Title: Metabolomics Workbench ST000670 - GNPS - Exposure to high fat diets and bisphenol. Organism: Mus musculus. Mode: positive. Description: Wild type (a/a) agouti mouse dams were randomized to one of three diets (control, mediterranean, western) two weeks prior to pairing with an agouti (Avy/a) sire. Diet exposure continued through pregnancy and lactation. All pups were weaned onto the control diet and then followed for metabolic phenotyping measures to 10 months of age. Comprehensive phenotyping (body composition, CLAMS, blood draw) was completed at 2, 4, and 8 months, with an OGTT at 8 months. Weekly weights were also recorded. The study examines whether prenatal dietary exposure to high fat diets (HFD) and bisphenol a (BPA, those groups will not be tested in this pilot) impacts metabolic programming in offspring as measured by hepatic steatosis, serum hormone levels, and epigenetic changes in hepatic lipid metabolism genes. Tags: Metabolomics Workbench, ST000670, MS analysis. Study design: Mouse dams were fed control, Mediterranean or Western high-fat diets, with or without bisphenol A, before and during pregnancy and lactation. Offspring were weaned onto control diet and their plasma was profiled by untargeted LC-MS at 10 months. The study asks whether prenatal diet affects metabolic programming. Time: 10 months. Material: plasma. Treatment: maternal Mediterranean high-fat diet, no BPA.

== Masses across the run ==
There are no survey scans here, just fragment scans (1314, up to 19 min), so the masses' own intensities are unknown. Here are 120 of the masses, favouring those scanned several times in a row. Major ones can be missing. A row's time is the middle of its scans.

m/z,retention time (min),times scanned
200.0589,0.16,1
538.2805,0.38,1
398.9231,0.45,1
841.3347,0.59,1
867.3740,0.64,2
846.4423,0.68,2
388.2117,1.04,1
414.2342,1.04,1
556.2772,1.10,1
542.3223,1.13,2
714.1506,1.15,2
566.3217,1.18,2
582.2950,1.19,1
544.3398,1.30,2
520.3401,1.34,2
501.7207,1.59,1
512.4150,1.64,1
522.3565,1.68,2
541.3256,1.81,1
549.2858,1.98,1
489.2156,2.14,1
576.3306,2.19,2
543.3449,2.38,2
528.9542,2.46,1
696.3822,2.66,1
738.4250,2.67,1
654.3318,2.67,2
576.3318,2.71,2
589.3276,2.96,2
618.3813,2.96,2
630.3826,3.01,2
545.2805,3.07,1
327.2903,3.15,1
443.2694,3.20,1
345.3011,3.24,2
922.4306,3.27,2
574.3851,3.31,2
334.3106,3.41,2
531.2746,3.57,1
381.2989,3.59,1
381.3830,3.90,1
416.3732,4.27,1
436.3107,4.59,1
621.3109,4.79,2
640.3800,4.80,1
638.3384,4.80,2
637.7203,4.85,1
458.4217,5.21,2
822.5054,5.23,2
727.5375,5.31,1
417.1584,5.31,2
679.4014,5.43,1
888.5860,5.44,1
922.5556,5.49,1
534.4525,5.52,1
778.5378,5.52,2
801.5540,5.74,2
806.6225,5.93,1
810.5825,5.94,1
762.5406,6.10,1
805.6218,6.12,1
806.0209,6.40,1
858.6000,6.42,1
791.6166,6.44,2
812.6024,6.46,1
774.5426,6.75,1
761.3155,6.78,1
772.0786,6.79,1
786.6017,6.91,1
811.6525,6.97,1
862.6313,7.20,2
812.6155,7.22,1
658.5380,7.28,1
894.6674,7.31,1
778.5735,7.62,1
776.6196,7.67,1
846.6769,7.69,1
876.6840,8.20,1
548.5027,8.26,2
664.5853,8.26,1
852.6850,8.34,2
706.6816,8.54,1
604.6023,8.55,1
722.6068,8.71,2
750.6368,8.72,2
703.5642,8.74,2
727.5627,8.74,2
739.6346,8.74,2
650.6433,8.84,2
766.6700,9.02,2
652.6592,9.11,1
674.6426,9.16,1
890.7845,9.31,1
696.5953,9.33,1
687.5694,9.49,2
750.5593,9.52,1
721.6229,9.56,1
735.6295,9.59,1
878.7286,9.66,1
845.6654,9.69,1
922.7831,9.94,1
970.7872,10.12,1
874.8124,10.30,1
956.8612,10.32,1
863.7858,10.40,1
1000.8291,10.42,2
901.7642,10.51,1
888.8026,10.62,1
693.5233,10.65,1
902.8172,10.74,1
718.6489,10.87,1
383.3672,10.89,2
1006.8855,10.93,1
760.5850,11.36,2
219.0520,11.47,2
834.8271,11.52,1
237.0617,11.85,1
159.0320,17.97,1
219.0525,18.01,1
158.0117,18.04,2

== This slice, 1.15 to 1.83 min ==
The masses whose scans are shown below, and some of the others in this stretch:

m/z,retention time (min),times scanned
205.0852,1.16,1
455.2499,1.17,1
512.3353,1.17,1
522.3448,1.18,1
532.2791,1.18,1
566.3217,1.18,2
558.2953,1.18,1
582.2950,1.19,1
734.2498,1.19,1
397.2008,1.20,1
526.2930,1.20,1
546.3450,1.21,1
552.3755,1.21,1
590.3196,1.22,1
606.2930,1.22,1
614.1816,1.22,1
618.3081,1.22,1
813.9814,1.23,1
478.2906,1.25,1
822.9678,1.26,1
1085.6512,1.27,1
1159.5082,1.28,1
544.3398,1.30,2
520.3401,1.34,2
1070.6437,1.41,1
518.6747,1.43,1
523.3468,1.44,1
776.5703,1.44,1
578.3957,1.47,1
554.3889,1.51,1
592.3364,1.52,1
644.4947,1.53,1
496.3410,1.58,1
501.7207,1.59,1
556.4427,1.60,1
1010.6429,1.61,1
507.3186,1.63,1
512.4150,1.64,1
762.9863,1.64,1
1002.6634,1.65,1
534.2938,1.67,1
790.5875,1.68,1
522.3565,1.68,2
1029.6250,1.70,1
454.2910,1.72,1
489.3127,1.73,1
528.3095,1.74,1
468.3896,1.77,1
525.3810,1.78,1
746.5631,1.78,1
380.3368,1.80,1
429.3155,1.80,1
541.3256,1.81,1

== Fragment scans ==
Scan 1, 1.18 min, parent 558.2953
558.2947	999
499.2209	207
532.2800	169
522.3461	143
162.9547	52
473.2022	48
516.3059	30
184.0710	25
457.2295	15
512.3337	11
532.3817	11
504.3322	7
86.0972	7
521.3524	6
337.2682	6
Tentatively the lipid LPC 18:2 (C26H50NO7P, [M+K]+). This ion alone may not settle the call.
Peak formulas, by exact mass:
- m/z 162.9547 C2H5KO4P+
- m/z 457.2295 C25H39KO3P+
- m/z 499.2209 C23H41KO7P+
- m/z 532.2800 C24H48KNO7P+
- m/z 558.2947 C26H50KNO7P+ precursor

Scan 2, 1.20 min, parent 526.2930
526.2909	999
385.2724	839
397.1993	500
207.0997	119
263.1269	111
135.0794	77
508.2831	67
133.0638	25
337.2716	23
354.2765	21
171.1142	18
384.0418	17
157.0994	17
lysophosphatidylethanolamine; LPE 22:6; C27H44NO7P; [M+H]+.
Peak formulas, by exact mass:
- m/z 135.0794 C9H11O+
- m/z 263.1269 C15H19O4+
- m/z 385.2724 C25H37O3+
- m/z 508.2831 C27H43NO6P+
- m/z 526.2909 C27H45NO7P+ precursor

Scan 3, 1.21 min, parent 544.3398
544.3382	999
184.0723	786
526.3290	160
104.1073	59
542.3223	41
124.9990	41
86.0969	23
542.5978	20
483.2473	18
Level 3: LPC 20:4 | C28H50NO7P | [M+H]+.
Peak formulas, by exact mass:
- m/z 104.1073 C5H14NO+
- m/z 124.9990 C2H6O4P+
- m/z 184.0723 C5H15NO4P+
- m/z 526.3290 C28H49NO6P+
- m/z 544.3382 C28H51NO7P+ precursor

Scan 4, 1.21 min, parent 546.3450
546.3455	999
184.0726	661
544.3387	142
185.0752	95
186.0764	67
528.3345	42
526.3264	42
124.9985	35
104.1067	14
Tentatively the lipid LPC 20:4 (C28H50NO7P, [M+H]+). The selected precursor is its M+2 isotope peak.

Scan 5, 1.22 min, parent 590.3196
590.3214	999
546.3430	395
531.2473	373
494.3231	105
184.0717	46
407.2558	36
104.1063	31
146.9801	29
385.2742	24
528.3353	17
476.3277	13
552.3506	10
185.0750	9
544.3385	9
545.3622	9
Tentative composition C30H50NNaO7P+. Likely class: Glycerophospholipids. A better scan would help confirm this.
Peak formulas, by exact mass:
- m/z 104.1063 C5H14NO+
- m/z 385.2742 C25H37O3+
- m/z 531.2473 C27H41NaO7P+
- m/z 590.3214 C30H50NNaO7P+ precursor

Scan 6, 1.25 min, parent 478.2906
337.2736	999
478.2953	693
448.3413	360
Fragments are those of a lysophosphatidylethanolamine. Mass fits LPE 18:2, C23H44NO7P, as [M+H]+.
Peak formulas, by exact mass:
- m/z 337.2736 C21H37O3+
- m/z 478.2953 C23H45NO7P+ precursor

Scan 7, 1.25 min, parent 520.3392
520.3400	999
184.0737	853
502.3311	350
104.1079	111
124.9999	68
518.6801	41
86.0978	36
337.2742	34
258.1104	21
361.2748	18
LPC 18:2, C26H50NO7P, [M+H]+; lysophosphatidylcholine by its class-specific fragments.
Peak formulas, by exact mass:
- m/z 104.1079 C5H14NO+
- m/z 124.9999 C2H6O4P+
- m/z 184.0737 C5H15NO4P+
- m/z 337.2742 C21H37O3+
- m/z 502.3311 C26H49NO6P+
- m/z 520.3400 C26H51NO7P+ precursor

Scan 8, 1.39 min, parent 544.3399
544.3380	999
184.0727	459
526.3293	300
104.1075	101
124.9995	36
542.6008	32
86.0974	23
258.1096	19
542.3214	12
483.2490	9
lysophosphatidylcholine; LPC 20:4; C28H50NO7P; [M+H]+.
Peak formulas, by exact mass:
- m/z 86.0974 C5H12N+
- m/z 104.1075 C5H14NO+
- m/z 124.9995 C2H6O4P+
- m/z 184.0727 C5H15NO4P+
- m/z 258.1096 C8H21NO6P+
- m/z 526.3293 C28H49NO6P+
- m/z 544.3380 C28H51NO7P+ precursor

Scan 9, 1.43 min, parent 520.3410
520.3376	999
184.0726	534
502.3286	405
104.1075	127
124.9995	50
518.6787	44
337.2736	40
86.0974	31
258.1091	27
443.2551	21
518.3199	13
Fragments are those of a lysophosphatidylcholine. Mass fits LPC 18:2, C26H50NO7P, as [M+H]+.
Peak formulas, by exact mass:
- m/z 86.0974 C5H12N+
- m/z 104.1075 C5H14NO+
- m/z 124.9995 C2H6O4P+
- m/z 184.0726 C5H15NO4P+
- m/z 258.1091 C8H21NO6P+
- m/z 337.2736 C21H37O3+
- m/z 443.2551 C23H40O6P+
- m/z 502.3286 C26H49NO6P+
- m/z 520.3376 C26H51NO7P+ precursor

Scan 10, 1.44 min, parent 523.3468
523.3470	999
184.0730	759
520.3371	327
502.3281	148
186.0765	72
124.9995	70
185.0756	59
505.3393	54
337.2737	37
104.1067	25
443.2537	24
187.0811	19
Tentatively the lipid LPC 17:2 (C25H48NO7P, [M+NH4]+).
Peak formulas, by exact mass:
- m/z 124.9995 C2H6O4P+
- m/z 184.0730 C5H15NO4P+
- m/z 337.2737 C21H37O3+
- m/z 505.3393 C25H50N2O6P+
- m/z 523.3470 C25H52N2O7P+ precursor

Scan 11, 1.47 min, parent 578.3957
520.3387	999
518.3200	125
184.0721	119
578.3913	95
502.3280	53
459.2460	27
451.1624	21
Ranked ion formulas (unconfirmed): C35H52N3O4+, score 0.11. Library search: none.

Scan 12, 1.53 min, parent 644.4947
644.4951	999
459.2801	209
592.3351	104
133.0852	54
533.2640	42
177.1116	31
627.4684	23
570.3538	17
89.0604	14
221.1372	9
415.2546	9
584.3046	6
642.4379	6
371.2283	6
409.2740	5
Ion C32H70NO11+, likely [M+NH4]+ of C32H66O11; structure open. Likely class: Organooxygen compounds.
Peak formulas, by exact mass:
- m/z 89.0604 C4H9O2+
- m/z 133.0852 C6H13O3+
- m/z 177.1116 C8H17O4+
- m/z 221.1372 C10H21O5+
- m/z 415.2546 C18H39O10+
- m/z 459.2801 C20H43O11+
- m/z 627.4684 C32H67O11+
- m/z 644.4951 C32H70NO11+ precursor
Chance of each structure for C32H66O11 [M+NH4]+:
- CCCCCCCCCCCCOCCOCCOCCOCCOCCOCCOCCOCCOCCOCCO 0.35
- CCCCCCCCCCC(C)OCCOCCOCCOCCOCCOCCOCCOCCOCCOCCO (in silico) 0.03
- not listed 0.62

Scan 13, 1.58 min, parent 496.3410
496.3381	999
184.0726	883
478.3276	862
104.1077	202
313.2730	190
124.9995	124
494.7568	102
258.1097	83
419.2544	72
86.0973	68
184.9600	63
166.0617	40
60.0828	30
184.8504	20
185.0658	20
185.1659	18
Level 3: LPC 16:0 | C24H50NO7P | [M+H]+. Branching and the place of the chain on the backbone are not determined.
Peak formulas, by exact mass:
- m/z 86.0973 C5H12N+
- m/z 104.1077 C5H14NO+
- m/z 124.9995 C2H6O4P+
- m/z 166.0617 C5H13NO3P+
- m/z 184.0726 C5H15NO4P+
- m/z 258.1097 C8H21NO6P+
- m/z 313.2730 C19H37O3+
- m/z 419.2544 C21H40O6P+
- m/z 478.3276 C24H49NO6P+
- m/z 496.3381 C24H51NO7P+ precursor

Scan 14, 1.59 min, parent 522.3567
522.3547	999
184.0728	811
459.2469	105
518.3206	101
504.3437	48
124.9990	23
The ion is C26H53NO7P+. Likely class: Glycerophospholipids.
Peak formulas, by exact mass:
- m/z 184.0728 C5H15NO4P+
- m/z 504.3437 C26H51NO6P+
- m/z 522.3547 C26H53NO7P+ precursor

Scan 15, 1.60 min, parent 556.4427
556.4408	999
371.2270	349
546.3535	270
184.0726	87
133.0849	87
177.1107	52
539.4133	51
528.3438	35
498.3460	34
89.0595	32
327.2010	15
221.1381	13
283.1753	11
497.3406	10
Tentatively Octaethylene glycol monododecyl ether, CCCCCCCCCCCCOCCOCCOCCOCCOCCOCCOCCOCCO or a related isomer (C28H58O9, [M+NH4]+).
Peak formulas, by exact mass:
- m/z 89.0595 C4H9O2+
- m/z 133.0849 C6H13O3+
- m/z 327.2010 C14H31O8+
- m/z 371.2270 C16H35O9+
- m/z 539.4133 C28H59O9+
- m/z 556.4408 C28H62NO9+ precursor

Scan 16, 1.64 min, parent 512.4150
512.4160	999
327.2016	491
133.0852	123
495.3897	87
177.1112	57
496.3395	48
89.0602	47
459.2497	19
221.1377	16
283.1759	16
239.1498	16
Ion C26H58NO8+, likely [M+NH4]+ of C26H54O8; structure open. Likely class: Organooxygen compounds.
Peak formulas, by exact mass:
- m/z 89.0602 C4H9O2+
- m/z 133.0852 C6H13O3+
- m/z 177.1112 C8H17O4+
- m/z 327.2016 C14H31O8+
- m/z 495.3897 C26H55O8+
- m/z 512.4160 C26H58NO8+ precursor
Chance of each structure for C26H54O8 [M+NH4]+:
- Dodecylheptaglycol, CCCCCCCCCCCCOCCOCCOCCOCCOCCOCCOCCO 0.18
- CCCCCCCCCCC(C)OCCOCCOCCOCCOCCOCCOCCO (in silico) 0.07
- CCCCCCCC(CCCC)OCCOCCOCCOCCOCCOCCOCCO 0.06
- not listed 0.69

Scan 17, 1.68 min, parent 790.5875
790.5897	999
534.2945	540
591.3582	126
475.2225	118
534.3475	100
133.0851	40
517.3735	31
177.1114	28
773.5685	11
Tentative composition C39H84NO14+. The call may need more than this one scan.

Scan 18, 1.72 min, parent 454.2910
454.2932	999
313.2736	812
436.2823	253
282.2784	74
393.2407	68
[M+H]+ of LPE 16:0, C21H44NO7P (rule-based lipid annotation).
Peak formulas, by exact mass:
- m/z 282.2784 C18H36NO+
- m/z 313.2736 C19H37O3+
- m/z 393.2407 C19H38O6P+
- m/z 436.2823 C21H43NO6P+
- m/z 454.2932 C21H45NO7P+ precursor

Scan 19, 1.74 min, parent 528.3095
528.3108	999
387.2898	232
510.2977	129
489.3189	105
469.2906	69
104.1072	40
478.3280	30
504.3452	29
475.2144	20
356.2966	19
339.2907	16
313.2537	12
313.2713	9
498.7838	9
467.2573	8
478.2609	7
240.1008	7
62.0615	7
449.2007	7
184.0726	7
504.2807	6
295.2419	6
Lipid: LPE 22:5 (C27H46NO7P, [M+H]+).
Peak formulas, by exact mass:
- m/z 313.2537 C22H33O+
- m/z 339.2907 C21H39O3+
- m/z 356.2966 C24H38NO+
- m/z 387.2898 C25H39O3+
- m/z 510.2977 C27H45NO6P+
- m/z 528.3108 C27H47NO7P+ precursor

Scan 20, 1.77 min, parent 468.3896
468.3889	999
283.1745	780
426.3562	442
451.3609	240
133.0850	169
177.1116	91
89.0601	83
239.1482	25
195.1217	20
Ion C24H54NO7+, likely [M+NH4]+ of C24H50O7; structure open. Likely class: Organooxygen compounds.
Peak formulas, by exact mass:
- m/z 283.1745 C12H27O7+
- m/z 451.3609 C24H51O7+
- m/z 468.3889 C24H54NO7+ precursor
Chance of each structure for C24H50O7 [M+NH4]+:
- Hexaethylene glycol monododecyl ether, CCCCCCCCCCCCOCCOCCOCCOCCOCCOCCO 0.45
- CCCCCCCCCCC(C)OCCOCCOCCOCCOCCOCCO (in silico) 0.04
- CCCCCCCC(CCCC)OCCOCCOCCOCCOCCOCCO 0.03
- not listed 0.48

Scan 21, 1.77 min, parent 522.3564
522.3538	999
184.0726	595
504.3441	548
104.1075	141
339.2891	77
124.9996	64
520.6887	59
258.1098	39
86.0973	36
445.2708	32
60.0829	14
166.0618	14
Fragments are those of a lysophosphatidylcholine. Mass fits LPC 18:1, C26H52NO7P, as [M+H]+.
Peak formulas, by exact mass:
- m/z 86.0973 C5H12N+
- m/z 104.1075 C5H14NO+
- m/z 124.9996 C2H6O4P+
- m/z 184.0726 C5H15NO4P+
- m/z 258.1098 C8H21NO6P+
- m/z 339.2891 C21H39O3+
- m/z 445.2708 C23H42O6P+
- m/z 504.3441 C26H51NO6P+
- m/z 522.3538 C26H53NO7P+ precursor

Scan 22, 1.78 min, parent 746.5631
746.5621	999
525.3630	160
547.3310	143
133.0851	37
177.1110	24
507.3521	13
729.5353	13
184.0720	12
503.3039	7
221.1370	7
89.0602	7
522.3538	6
Tentative composition C37H80NO13+.
Peak formulas, by exact mass:
- m/z 89.0602 C4H9O2+
- m/z 133.0851 C6H13O3+
- m/z 177.1110 C8H17O4+
- m/z 221.1370 C10H21O5+
- m/z 503.3039 C22H47O12+
- m/z 547.3310 C24H51O13+
- m/z 729.5353 C37H77O13+
- m/z 746.5621 C37H80NO13+ precursor
Chance of each structure for C37H76O13 [M+NH4]+:
- CCCCCCCCCCCCCOCCOCCOCCOCCOCCOCCOCCOCCOCCOCCOCCOCCO 0.11
- CCCCCCCCCCCC(C)OCCOCCOCCOCCOCCOCCOCCOCCOCCOCCOCCOCCO (in silico) 0.05
- CC(C)CCCCCCCCCCOCCOCCOCCOCCOCCOCCOCCOCCOCCOCCOCCOCCO 0.04
- not listed 0.80

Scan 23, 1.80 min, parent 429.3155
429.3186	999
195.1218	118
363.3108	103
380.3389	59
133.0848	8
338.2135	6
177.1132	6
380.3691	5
Tentative composition C22H46NaO6+. This ion alone may not settle the call.
Peak formulas, by exact mass:
- m/z 195.1218 C8H19O5+
- m/z 363.3108 C20H43O5+
- m/z 429.3186 C22H46NaO6+ precursor

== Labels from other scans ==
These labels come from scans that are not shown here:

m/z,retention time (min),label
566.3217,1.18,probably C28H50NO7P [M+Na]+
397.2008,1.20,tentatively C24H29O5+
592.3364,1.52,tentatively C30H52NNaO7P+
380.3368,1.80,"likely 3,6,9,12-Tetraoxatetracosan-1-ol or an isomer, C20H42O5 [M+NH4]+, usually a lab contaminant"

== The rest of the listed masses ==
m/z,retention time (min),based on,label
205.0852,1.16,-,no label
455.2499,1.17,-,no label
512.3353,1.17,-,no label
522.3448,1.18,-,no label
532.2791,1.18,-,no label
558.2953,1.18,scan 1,"tentatively LPC 18:2, C26H50NO7P [M+K]+"
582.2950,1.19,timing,probably [M+K]+ of the molecule that gives 566.3217 (C28H50NO7P)
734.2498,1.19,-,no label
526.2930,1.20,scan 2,"LPE 22:6, C27H44NO7P [M+H]+"
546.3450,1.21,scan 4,perhaps an isotope peak of C28H51NO7P+
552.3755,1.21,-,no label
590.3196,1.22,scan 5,tentatively C30H50NNaO7P+
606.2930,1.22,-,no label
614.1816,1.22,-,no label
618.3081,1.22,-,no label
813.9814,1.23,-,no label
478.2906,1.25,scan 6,"LPE 18:2, C23H44NO7P [M+H]+"
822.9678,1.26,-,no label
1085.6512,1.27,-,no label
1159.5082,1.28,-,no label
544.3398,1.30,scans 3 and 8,"LPC 20:4, C28H50NO7P [M+H]+"
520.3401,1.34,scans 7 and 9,"LPC 18:2, C26H50NO7P [M+H]+"
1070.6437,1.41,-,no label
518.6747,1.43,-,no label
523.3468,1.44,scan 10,"tentatively LPC 17:2, C25H48NO7P [M+NH4]+"
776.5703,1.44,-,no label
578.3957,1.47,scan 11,no label
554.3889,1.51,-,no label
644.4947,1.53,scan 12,probably C32H66O11 [M+NH4]+
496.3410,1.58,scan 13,"LPC 16:0, C24H50NO7P [M+H]+"
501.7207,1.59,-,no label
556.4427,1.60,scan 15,"tentatively Octaethylene glycol monododecyl ether or an isomer, C28H58O9 [M+NH4]+, usually a lab contaminant"
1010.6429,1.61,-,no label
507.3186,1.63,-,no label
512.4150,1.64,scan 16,probably C26H54O8 [M+NH4]+
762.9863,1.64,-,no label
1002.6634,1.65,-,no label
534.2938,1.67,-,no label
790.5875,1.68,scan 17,tentatively C39H84NO14+
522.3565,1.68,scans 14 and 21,"LPC 18:1, C26H52NO7P [M+H]+"
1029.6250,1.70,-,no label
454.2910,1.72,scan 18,"LPE 16:0, C21H44NO7P [M+H]+"
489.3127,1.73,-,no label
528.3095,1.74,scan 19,"LPE 22:5, C27H46NO7P [M+H]+"
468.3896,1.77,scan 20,probably C24H50O7 [M+NH4]+
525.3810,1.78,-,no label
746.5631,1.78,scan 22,tentatively C37H80NO13+
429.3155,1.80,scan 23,tentatively C22H46NaO6+
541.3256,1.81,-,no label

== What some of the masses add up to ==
- At 1.18 min, 2 masses probably come from one molecule, C28H50NO7P: 566.3217 [M+Na]+ and 582.2950 [M+K]+.